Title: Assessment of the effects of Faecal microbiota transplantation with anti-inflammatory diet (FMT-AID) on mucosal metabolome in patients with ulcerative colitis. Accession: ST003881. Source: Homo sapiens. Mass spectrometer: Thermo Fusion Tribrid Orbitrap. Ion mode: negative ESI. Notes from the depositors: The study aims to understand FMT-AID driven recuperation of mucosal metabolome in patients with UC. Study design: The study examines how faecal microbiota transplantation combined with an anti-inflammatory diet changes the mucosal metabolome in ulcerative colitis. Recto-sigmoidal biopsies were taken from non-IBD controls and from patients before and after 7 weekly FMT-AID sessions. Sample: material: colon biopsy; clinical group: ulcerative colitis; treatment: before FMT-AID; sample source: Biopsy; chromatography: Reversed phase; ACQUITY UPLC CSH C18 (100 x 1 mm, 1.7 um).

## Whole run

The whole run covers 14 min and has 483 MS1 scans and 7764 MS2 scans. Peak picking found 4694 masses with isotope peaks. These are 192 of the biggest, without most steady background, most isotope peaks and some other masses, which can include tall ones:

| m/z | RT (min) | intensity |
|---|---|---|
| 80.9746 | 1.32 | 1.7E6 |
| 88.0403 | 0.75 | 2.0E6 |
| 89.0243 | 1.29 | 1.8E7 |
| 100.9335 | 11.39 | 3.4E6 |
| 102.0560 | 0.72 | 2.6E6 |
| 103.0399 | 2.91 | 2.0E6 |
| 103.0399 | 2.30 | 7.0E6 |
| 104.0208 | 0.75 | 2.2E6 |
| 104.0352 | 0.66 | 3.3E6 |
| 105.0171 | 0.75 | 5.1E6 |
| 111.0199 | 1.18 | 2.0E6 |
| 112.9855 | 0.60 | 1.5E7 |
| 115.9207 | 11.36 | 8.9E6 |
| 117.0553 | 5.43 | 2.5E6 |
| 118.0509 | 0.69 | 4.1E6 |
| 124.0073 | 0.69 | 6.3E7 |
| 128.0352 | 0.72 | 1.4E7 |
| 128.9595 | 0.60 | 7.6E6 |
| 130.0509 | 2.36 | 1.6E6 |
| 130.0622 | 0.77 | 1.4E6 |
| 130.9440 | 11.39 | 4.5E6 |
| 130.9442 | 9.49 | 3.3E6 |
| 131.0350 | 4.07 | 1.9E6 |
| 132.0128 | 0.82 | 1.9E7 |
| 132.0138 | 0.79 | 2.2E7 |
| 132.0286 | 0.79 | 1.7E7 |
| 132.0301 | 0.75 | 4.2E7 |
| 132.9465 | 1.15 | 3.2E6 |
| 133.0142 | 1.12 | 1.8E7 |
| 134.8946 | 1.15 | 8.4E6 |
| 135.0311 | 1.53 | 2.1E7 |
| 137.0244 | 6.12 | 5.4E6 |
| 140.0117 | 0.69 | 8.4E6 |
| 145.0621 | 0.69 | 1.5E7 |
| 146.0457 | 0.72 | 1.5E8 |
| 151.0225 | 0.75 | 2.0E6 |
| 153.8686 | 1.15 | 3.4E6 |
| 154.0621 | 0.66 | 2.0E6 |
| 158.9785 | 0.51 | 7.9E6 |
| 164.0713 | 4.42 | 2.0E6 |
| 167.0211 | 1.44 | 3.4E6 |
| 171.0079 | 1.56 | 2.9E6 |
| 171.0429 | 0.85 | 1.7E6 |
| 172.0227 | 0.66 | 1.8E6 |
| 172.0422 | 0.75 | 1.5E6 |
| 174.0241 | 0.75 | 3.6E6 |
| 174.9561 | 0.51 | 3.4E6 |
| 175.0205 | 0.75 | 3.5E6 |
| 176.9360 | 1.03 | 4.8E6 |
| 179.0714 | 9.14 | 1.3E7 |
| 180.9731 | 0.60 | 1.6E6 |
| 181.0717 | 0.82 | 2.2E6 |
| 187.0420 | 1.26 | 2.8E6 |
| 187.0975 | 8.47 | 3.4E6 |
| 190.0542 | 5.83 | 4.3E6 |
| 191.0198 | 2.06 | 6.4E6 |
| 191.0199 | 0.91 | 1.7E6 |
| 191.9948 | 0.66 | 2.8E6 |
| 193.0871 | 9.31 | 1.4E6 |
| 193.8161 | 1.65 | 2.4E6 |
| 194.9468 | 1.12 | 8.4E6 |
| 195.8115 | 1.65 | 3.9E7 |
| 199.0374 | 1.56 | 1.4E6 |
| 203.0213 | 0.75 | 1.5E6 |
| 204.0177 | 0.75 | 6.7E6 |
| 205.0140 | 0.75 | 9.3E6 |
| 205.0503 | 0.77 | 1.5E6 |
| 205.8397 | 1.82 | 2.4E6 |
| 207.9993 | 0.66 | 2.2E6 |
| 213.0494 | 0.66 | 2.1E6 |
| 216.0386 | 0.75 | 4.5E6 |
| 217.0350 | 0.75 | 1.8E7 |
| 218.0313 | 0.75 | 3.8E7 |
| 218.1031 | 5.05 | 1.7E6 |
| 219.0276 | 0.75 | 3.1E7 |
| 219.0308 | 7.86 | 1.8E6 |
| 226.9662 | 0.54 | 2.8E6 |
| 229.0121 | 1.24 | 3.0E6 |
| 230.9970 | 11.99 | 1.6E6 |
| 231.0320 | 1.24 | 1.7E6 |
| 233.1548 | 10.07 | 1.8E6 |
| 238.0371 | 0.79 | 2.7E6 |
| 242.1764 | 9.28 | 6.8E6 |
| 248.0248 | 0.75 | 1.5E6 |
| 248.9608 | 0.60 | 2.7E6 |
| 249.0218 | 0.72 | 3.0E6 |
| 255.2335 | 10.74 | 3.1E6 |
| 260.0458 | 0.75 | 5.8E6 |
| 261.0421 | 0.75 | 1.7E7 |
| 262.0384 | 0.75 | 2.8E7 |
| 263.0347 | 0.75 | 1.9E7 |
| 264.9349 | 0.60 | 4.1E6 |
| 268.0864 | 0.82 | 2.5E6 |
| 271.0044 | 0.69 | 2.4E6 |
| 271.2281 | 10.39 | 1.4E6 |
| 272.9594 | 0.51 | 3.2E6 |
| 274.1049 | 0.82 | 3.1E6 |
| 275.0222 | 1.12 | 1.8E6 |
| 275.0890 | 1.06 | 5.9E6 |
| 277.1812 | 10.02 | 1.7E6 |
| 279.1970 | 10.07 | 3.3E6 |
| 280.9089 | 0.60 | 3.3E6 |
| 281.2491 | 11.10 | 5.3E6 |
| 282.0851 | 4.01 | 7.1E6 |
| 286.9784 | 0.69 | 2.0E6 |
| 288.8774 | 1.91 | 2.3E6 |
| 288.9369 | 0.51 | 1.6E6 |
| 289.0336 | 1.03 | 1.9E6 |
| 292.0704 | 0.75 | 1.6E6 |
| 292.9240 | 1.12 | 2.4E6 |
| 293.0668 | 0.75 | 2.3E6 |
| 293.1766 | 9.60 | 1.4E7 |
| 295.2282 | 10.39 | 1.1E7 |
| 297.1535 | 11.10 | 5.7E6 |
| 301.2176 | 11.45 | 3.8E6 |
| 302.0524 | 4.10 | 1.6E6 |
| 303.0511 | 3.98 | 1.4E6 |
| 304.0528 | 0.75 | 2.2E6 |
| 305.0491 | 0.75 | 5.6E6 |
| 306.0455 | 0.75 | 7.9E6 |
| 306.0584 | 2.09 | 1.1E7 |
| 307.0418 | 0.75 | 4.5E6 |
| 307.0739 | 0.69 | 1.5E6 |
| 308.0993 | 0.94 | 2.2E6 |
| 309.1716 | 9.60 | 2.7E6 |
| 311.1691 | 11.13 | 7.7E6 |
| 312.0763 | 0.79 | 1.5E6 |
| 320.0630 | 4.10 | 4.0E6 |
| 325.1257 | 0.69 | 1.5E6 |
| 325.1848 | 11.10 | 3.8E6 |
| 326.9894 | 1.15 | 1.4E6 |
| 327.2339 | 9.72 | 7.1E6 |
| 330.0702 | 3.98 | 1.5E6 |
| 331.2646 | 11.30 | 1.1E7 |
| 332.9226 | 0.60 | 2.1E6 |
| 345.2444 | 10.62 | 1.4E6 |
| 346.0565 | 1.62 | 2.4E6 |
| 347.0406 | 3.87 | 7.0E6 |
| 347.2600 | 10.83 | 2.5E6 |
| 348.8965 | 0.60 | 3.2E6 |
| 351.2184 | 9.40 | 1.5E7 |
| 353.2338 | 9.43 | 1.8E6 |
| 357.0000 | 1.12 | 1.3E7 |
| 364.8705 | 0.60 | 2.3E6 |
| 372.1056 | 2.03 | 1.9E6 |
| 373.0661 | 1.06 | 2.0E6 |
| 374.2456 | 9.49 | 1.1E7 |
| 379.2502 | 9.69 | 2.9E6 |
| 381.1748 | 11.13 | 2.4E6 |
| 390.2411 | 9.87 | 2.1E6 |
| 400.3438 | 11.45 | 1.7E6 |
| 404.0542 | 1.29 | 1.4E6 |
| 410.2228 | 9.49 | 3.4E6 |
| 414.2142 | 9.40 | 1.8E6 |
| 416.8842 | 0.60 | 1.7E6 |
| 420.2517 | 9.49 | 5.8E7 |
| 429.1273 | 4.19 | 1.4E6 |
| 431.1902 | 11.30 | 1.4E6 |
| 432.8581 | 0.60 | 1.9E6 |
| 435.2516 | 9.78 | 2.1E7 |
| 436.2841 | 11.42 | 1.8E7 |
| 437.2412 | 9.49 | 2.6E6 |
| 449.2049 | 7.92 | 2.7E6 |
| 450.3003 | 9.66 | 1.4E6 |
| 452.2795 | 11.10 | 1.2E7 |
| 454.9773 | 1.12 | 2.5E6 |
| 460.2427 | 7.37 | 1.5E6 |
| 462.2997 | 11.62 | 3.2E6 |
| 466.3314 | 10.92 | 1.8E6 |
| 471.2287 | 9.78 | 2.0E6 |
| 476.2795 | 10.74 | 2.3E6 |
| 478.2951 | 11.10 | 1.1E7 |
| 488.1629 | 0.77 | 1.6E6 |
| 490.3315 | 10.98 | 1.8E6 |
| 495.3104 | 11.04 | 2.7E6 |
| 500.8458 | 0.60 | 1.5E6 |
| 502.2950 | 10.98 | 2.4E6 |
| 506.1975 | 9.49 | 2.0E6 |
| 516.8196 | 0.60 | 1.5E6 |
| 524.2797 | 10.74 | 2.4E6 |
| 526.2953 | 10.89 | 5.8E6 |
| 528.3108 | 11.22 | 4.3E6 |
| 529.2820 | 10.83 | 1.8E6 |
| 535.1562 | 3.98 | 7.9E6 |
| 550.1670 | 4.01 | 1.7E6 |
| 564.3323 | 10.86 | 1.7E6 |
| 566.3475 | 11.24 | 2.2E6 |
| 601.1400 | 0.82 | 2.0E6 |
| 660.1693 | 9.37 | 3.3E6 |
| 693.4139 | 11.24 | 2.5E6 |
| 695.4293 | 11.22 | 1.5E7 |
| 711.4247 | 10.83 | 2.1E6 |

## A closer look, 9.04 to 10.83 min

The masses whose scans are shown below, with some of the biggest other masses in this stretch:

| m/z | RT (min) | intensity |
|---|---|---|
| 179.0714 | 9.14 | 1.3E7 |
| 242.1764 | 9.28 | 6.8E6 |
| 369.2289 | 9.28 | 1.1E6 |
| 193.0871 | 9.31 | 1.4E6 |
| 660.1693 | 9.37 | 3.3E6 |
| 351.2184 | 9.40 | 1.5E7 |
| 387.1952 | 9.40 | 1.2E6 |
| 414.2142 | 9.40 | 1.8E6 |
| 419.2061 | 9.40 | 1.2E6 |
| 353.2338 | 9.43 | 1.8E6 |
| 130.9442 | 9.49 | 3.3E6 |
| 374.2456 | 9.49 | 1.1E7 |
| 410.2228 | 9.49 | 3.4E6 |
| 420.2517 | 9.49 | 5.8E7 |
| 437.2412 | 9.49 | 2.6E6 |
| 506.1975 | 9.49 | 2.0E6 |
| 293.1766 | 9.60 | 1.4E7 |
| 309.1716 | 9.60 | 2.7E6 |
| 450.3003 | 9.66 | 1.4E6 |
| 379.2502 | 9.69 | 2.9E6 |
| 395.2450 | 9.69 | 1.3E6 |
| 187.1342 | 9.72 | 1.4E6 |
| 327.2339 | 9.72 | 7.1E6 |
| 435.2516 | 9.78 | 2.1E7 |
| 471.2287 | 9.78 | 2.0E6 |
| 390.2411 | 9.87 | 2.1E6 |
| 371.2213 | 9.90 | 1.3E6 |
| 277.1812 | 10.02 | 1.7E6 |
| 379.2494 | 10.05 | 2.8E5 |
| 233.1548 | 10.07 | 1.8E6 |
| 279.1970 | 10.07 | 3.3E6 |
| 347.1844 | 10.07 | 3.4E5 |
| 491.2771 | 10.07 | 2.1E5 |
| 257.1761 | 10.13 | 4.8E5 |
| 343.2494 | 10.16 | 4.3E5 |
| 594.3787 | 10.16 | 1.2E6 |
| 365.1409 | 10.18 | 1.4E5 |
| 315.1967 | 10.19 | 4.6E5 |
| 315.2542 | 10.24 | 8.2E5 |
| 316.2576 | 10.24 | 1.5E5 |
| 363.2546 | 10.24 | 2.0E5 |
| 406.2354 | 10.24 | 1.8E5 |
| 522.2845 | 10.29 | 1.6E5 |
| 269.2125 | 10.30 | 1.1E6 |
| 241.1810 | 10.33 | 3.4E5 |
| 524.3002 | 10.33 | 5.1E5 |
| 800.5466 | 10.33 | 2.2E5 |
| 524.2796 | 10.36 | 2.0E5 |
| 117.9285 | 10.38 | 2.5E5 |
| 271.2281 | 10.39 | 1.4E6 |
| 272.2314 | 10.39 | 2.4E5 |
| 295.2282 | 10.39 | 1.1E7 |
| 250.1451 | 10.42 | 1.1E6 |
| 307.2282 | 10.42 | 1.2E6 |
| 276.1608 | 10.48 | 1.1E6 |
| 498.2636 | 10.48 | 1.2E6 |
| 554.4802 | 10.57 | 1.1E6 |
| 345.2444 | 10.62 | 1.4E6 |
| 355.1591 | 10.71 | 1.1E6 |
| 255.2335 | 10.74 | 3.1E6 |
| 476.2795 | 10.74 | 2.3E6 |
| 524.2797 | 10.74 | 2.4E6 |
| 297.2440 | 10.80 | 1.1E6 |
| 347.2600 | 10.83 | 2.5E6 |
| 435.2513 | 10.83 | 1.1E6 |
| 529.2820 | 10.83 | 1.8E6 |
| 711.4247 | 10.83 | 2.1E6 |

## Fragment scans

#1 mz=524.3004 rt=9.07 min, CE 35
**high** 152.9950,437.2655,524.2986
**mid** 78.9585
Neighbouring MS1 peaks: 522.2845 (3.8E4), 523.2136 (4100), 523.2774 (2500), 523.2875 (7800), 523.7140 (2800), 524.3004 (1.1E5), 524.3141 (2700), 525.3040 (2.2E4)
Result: LPS 18:0, C24H48NO9P, [M-H]- (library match).
Fragment ions: 78.9585 O3P- | 152.9950 C3H6O5P- | 437.2655 C21H42O7P- | 524.2986 precursor

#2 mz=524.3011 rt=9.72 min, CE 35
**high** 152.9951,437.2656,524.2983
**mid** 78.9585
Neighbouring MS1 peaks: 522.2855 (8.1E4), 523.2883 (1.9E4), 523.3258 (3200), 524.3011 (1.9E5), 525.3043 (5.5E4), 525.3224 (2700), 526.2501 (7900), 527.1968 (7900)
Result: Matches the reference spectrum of LPS 18:0: C24H48NO9P, ion [M-H]-. Compound class: lysophosphatidylserine.
Fragment ions: 78.9585 O3P- | 152.9951 C3H6O5P- | 437.2656 C21H42O7P- | 524.2983 precursor

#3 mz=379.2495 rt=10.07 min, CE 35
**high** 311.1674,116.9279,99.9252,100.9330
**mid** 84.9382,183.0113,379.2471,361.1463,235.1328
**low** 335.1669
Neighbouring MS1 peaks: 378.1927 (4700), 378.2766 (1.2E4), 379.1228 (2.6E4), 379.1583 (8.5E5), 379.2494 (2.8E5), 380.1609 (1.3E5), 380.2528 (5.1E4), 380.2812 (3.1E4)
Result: Tentative composition C22H35O5-. This scan alone may not settle the call. Much of the strong signal is not assigned to this ion. The spectrum may be mixed.

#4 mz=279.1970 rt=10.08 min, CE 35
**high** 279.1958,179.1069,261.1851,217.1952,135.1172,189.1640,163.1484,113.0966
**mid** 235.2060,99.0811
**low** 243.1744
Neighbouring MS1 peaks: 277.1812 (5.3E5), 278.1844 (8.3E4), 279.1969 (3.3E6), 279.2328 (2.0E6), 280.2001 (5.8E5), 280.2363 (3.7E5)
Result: Lipid FA 17:3;O (C17H28O3, [M-H]-), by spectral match. Only the carbons, unsaturation and extra oxygens of the chain are known.
Fragment ions: 113.0966 C7H13O- | 135.1172 C10H15- | 163.1484 C12H19- | 179.1069 C11H15O2- | 189.1640 C14H21- | 217.1952 C16H25- | 235.2060 C16H27O- | 261.1851 C17H25O2- | 279.1958 precursor

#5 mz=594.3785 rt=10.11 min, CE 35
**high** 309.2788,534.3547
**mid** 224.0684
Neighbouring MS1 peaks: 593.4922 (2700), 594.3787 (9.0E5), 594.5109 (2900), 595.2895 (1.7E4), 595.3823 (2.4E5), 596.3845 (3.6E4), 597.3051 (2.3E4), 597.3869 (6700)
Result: [M+HCOO]- of LPC 20:1, C28H56NO7P (rule-based lipid annotation).
Fragment ions: 224.0684 C7H15NO5P- | 309.2788 C20H37O2- | 534.3547 C27H53NO7P-

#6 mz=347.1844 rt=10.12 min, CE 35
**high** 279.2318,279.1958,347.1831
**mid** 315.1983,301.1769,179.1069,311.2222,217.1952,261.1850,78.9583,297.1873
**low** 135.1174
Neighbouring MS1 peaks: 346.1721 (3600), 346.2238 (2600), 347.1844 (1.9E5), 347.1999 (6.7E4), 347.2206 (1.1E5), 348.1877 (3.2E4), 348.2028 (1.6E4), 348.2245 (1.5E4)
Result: Appears at about the same time as scan 4, and the two masses fit one molecule, C17H28O3, as [M-H]- there and [M-H+HCOONa]- here. So this ion is probably C18H28NaO5-.

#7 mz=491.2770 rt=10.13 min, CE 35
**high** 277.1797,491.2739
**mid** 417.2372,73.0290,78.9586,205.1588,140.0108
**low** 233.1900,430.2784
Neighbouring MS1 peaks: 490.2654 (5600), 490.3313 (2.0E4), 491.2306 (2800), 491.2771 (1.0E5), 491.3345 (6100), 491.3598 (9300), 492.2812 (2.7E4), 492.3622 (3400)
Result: Tentative composition C22H43F3O6P-. This ion alone may not settle the call.

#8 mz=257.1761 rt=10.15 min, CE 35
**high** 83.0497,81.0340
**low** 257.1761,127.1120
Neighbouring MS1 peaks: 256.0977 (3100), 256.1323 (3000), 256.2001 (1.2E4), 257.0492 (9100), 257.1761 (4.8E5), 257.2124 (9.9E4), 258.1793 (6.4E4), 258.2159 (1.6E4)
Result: C14H25O4-; most likely C14H26O4 as [M-H]-. No structure assigned.
Fragment ions: 81.0340 C5H5O- | 83.0497 C5H7O- | 127.1120 C8H15O- | 257.1761 precursor

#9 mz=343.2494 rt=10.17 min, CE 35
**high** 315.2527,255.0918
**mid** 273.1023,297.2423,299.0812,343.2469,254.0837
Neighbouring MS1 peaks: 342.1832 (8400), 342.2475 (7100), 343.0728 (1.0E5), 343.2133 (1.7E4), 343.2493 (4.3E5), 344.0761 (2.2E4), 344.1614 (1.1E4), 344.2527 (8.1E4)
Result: Ion formula C19H35O5-; adduct and structure open. Class: Fatty Acyls.
Fragment ions: 297.2423 C18H33O3- | 315.2527 C18H35O4- | 343.2469 precursor

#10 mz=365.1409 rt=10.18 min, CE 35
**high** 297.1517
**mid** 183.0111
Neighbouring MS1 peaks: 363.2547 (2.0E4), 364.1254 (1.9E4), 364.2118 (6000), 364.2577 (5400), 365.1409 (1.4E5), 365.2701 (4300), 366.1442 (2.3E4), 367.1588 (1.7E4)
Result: C17H26NaO5S-; most likely C16H26O3S as [M-H+HCOONa]-. No structure assigned. Class: Benzene and substituted derivatives. This ion alone may not settle the call.
Fragment ions: 183.0111 C8H7O3S- | 297.1517 C16H25O3S-

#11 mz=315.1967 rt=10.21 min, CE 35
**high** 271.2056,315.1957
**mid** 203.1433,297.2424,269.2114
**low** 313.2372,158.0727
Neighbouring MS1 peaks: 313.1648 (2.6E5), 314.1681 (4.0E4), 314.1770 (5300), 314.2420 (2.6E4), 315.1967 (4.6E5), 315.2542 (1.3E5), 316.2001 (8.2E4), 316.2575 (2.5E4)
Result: Ion formula C20H27O3-; adduct and structure open.
Fragment ions: 203.1433 C14H19O- | 271.2056 C19H27O- | 315.1957 precursor

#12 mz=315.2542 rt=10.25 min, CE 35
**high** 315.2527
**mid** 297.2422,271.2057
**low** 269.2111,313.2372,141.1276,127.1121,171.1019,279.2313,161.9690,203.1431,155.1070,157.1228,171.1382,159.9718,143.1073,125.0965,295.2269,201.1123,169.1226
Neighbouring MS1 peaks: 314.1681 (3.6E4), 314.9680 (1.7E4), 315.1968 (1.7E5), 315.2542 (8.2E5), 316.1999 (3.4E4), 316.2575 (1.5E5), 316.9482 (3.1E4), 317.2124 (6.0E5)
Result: Ion formula C18H35O4-; adduct and structure open. Class: Fatty Acyls. Possibly formed in the source.
Fragment ions: 125.0965 C8H13O- | 127.1121 C8H15O- | 141.1276 C9H17O- | 143.1073 C8H15O2- | 155.1070 C9H15O2- | 157.1228 C9H17O2- | 169.1226 C10H17O2- | 171.1019 C9H15O3- | 171.1382 C10H19O2- | 201.1123 C10H17O4- | 269.2111 C16H29O3- | 279.2313 C18H31O2- | 297.2422 C18H33O3- | 315.2527 precursor

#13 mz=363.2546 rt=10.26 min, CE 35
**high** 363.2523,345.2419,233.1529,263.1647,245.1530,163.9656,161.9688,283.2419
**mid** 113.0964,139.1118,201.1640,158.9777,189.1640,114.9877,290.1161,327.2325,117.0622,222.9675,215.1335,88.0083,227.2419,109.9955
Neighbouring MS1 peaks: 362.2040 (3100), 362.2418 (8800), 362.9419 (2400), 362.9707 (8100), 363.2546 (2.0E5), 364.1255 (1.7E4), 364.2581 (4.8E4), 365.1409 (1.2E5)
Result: C22H35O4-; most likely C22H36O4 as [M-H]-. No structure assigned. Class: Fatty Acyls.
Fragment ions: 113.0964 C7H13O- | 139.1118 C9H15O- | 189.1640 C14H21- | 201.1640 C15H21- | 233.1529 C15H21O2- | 245.1530 C16H21O2- | 263.1647 C16H23O3- | 283.2419 C21H31- | 327.2325 C22H31O2- | 345.2419 C22H33O3- | 363.2523 precursor
Possible structures for C22H36O4 [M-H]- (probability): Ciprostene (calcium salt), CCCCCC(O)C=CC1C(O)CC2(C)CC(=CCCCC(=O)O)CC12 0.33 | CCCCCC(O)C=CC1C2CC(C)(CO2)C1CC=CCCCC(=O)O 0.08 | CCCCCC(O)CC=CC1CC(O)C2CC(=CCCCC(=O)O)CC12 0.05 | other 0.54

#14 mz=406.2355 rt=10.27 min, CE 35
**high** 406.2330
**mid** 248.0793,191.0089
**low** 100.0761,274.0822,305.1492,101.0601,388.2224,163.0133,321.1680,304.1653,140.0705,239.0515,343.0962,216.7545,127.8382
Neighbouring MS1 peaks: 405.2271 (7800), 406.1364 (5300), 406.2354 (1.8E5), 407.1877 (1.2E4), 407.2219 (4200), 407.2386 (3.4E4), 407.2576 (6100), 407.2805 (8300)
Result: Tentative composition C24H33NNaO3-. This ion alone may not settle the call.

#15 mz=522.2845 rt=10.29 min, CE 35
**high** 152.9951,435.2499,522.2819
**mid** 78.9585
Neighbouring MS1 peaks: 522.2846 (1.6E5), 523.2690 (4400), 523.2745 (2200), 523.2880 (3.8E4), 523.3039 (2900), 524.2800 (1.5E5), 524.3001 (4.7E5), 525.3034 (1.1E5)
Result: Lipid LPS 18:1 (C24H46NO9P, [M-H]-), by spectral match. Belongs to lysophosphatidylserine.
Fragment ions: 78.9585 O3P- | 152.9951 C3H6O5P- | 435.2499 C21H40O7P- | 522.2819 precursor

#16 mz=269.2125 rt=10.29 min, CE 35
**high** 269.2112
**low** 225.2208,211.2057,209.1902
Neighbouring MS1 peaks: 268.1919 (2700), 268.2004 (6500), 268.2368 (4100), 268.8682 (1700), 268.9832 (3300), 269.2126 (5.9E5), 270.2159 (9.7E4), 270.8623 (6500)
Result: Ion formula C16H29O3-; adduct and structure open. Possibly formed in the source.
Fragment ions: 209.1902 C14H25O- | 211.2057 C14H27O- | 225.2208 C15H29O- | 269.2112 precursor

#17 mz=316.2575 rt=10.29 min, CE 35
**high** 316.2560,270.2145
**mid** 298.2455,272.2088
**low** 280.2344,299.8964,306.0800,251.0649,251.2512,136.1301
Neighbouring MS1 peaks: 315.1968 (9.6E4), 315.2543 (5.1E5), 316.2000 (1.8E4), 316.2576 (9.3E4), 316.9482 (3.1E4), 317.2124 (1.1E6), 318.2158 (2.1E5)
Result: Ion formula C18H35O4-; adduct and structure open. The selected precursor is its M+1 isotope peak.

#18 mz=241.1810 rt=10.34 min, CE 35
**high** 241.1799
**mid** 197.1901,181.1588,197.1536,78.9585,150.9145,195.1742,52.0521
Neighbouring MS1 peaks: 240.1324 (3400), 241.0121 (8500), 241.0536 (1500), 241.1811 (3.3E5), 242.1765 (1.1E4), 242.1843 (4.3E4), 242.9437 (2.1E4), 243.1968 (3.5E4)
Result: Ion formula C14H25O3-; adduct and structure open.
Fragment ions: 181.1588 C12H21O- | 195.1742 C13H23O- | 197.1536 C12H21O2- | 197.1901 C13H25O- | 241.1799 precursor

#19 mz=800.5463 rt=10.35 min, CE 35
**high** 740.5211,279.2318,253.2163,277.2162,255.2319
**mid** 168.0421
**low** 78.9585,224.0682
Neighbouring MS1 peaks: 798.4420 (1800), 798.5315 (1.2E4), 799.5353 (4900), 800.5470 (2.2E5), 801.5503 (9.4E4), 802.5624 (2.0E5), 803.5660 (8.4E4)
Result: Lipid: PC 34:3 (C42H78NO8P, [M+HCOO]-).
Fragment ions: 78.9585 O3P- | 168.0421 C4H11NO4P- | 224.0682 C7H15NO5P- | 253.2163 C16H29O2- | 255.2319 C16H31O2- | 277.2162 C18H29O2- | 279.2318 C18H31O2- | 740.5211 C41H75NO8P-

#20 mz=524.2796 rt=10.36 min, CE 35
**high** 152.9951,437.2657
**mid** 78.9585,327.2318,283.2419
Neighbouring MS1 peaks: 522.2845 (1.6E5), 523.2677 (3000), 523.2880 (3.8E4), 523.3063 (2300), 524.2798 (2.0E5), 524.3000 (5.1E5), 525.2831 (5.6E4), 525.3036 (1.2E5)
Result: C27H43NO7P-; most likely C27H44NO7P as [M-H]-. No structure assigned. Class: Glycerophospholipids. The spectrum may be mixed.
Fragment ions: 78.9585 O3P- | 152.9951 C3H6O5P- | 283.2419 C21H31- | 327.2318 C22H31O2-

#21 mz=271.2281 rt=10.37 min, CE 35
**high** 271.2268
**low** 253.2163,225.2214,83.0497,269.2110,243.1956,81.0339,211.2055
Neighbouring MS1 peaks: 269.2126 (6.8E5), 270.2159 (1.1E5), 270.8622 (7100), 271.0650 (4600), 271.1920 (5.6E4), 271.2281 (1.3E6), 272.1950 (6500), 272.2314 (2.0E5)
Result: Ion formula C16H31O3-; adduct and structure open. Class: Fatty Acyls.
Fragment ions: 81.0339 C5H5O- | 83.0497 C5H7O- | 211.2055 C14H27O- | 225.2214 C15H29O- | 243.1956 C14H27O3- | 253.2163 C16H29O2- | 271.2268 precursor

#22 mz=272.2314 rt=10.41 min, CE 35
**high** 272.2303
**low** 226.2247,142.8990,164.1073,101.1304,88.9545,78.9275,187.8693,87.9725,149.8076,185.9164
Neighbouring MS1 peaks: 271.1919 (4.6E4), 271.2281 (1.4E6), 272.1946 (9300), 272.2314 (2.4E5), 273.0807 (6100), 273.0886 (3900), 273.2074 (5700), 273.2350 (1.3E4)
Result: Ion formula C16H31O3-; adduct and structure open. The selected precursor is its M+1 isotope peak.

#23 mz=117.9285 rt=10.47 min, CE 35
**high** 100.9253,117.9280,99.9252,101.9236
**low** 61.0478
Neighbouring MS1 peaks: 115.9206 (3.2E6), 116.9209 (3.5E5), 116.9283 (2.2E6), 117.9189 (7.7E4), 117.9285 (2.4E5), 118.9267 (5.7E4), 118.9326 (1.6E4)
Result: Likely inorganic or metal-containing ion. This scan alone may not settle the call.

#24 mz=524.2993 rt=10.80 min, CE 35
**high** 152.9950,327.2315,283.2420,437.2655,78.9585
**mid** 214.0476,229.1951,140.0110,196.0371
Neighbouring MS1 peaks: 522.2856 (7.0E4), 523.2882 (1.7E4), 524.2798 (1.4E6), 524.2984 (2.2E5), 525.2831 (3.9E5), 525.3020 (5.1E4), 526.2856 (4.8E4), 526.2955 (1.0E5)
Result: Ion formula C24H47NO9P-; adduct and structure open. Class: Glycerophospholipids. This scan alone may not settle the call. The spectrum may be mixed.
Fragment ions: 78.9585 O3P- | 140.0110 C2H7NO4P- | 152.9950 C3H6O5P- | 196.0371 C5H11NO5P- | 214.0476 C5H13NO6P- | 229.1951 C17H25- | 283.2420 C21H31- | 327.2315 C22H31O2- | 437.2655 C21H42O7P-

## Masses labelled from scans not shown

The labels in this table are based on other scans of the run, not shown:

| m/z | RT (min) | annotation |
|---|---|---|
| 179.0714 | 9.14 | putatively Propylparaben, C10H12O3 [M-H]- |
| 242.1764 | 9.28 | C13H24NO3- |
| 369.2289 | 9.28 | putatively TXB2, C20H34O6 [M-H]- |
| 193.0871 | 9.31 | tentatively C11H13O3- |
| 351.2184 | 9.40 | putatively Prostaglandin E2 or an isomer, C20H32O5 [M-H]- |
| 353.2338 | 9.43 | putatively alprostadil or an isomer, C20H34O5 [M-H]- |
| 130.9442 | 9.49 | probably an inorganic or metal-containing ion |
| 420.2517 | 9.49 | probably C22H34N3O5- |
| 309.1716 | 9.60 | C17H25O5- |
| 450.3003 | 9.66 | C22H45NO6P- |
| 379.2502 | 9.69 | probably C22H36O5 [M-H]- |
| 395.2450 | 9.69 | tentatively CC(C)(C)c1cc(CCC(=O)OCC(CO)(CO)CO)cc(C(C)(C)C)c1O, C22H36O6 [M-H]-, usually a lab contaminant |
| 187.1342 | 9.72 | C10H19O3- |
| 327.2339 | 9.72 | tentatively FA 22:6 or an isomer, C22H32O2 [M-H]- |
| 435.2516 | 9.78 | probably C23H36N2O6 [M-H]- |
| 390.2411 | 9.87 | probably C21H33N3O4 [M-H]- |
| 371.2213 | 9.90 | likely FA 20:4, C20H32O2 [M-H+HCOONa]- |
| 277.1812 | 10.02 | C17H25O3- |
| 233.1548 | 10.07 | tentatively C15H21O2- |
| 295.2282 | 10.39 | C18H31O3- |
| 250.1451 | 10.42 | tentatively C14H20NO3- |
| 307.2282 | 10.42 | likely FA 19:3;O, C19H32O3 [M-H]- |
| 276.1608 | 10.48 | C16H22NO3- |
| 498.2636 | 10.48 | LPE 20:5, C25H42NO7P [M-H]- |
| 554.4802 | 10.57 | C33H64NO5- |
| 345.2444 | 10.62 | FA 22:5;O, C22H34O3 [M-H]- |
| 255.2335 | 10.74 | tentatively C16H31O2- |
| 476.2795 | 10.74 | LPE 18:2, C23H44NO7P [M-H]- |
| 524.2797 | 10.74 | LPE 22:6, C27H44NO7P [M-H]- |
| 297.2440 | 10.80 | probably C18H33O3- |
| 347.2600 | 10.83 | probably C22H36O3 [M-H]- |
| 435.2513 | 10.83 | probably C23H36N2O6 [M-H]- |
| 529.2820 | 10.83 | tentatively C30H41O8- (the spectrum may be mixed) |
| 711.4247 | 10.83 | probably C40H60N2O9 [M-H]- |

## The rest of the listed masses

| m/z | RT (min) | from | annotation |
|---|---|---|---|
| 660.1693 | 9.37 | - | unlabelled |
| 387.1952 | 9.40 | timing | probably [M+Cl]- of the molecule that gives 351.2184 (putatively Prostaglandin E2 or an isomer) |
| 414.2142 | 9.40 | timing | probably [M+NO3]- of the molecule that gives 351.2184 (putatively Prostaglandin E2 or an isomer) |
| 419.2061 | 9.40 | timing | probably [M-H+HCOONa]- of the molecule that gives 351.2184 (putatively Prostaglandin E2 or an isomer) |
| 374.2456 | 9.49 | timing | probably [M-H]- of the molecule that gives 420.2517 (C21H33N3O3) |
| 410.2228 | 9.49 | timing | probably [M+Cl]- of the molecule that gives 420.2517 (C21H33N3O3) |
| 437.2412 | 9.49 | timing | probably [M+NO3]- of the molecule that gives 420.2517 (C21H33N3O3) |
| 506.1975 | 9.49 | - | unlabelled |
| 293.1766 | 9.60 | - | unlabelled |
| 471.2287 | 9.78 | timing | probably [M+Cl]- of the molecule that gives 435.2516 (C23H36N2O6) |
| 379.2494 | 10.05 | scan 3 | tentatively C22H35O5- (the spectrum may be mixed) |
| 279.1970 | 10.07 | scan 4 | putatively FA 17:3;O, C17H28O3 [M-H]- |
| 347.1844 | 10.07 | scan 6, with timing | probably [M-H+HCOONa]- of the molecule that gives 279.1970 (putatively FA 17:3;O) |
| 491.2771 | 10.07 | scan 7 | tentatively C22H43F3O6P- |
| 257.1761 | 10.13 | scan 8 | probably C14H26O4 [M-H]- |
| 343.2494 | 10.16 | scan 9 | C19H35O5- |
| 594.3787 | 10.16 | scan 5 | LPC 20:1, C28H56NO7P [M+HCOO]- |
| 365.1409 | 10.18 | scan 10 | probably C16H26O3S [M-H+HCOONa]- |
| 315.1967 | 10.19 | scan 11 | C20H27O3- |
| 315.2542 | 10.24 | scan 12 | C18H35O4- |
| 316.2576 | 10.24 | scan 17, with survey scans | probably an isotope peak of 315.2542 |
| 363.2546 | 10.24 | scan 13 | probably C22H36O4 [M-H]- |
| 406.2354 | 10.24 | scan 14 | tentatively C24H33NNaO3- |
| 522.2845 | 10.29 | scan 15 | putatively LPS 18:1, C24H46NO9P [M-H]- |
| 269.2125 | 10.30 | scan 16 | C16H29O3- |
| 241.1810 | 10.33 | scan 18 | C14H25O3- |
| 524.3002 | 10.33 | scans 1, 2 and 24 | putatively LPS 18:0, C24H48NO9P [M-H]- |
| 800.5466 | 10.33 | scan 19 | PC 34:3, C42H78NO8P [M+HCOO]- |
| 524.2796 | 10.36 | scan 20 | probably C27H44NO7P [M-H]- (the spectrum may be mixed) |
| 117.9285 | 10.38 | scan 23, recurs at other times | probably an inorganic or metal-containing ion (perhaps background, or a peak's tail) |
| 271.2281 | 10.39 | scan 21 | C16H31O3- |
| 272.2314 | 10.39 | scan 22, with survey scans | probably an isotope peak of 271.2281 |
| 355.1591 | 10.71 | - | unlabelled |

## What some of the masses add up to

- At 9.40 min, 4 masses probably come from one molecule, putatively Prostaglandin E2 or an isomer (C20H32O5): 351.2184 [M-H]-, 387.1952 [M+Cl]-, 414.2142 [M+NO3]- and 419.2061 [M-H+HCOONa]-.
- At 9.49 min, 4 masses probably come from one molecule, C21H33N3O3: 420.2517 [M+HCOO]-, 374.2456 [M-H]-, 410.2228 [M+Cl]- and 437.2412 [M+NO3]-.
- At 9.78 min, 2 masses probably come from one molecule, C23H36N2O6: 435.2516 [M-H]- and 471.2287 [M+Cl]-.
- At 10.07 min, 2 masses probably come from one molecule, putatively FA 17:3;O (C17H28O3): 279.1970 [M-H]- and 347.1844 [M-H+HCOONa]-.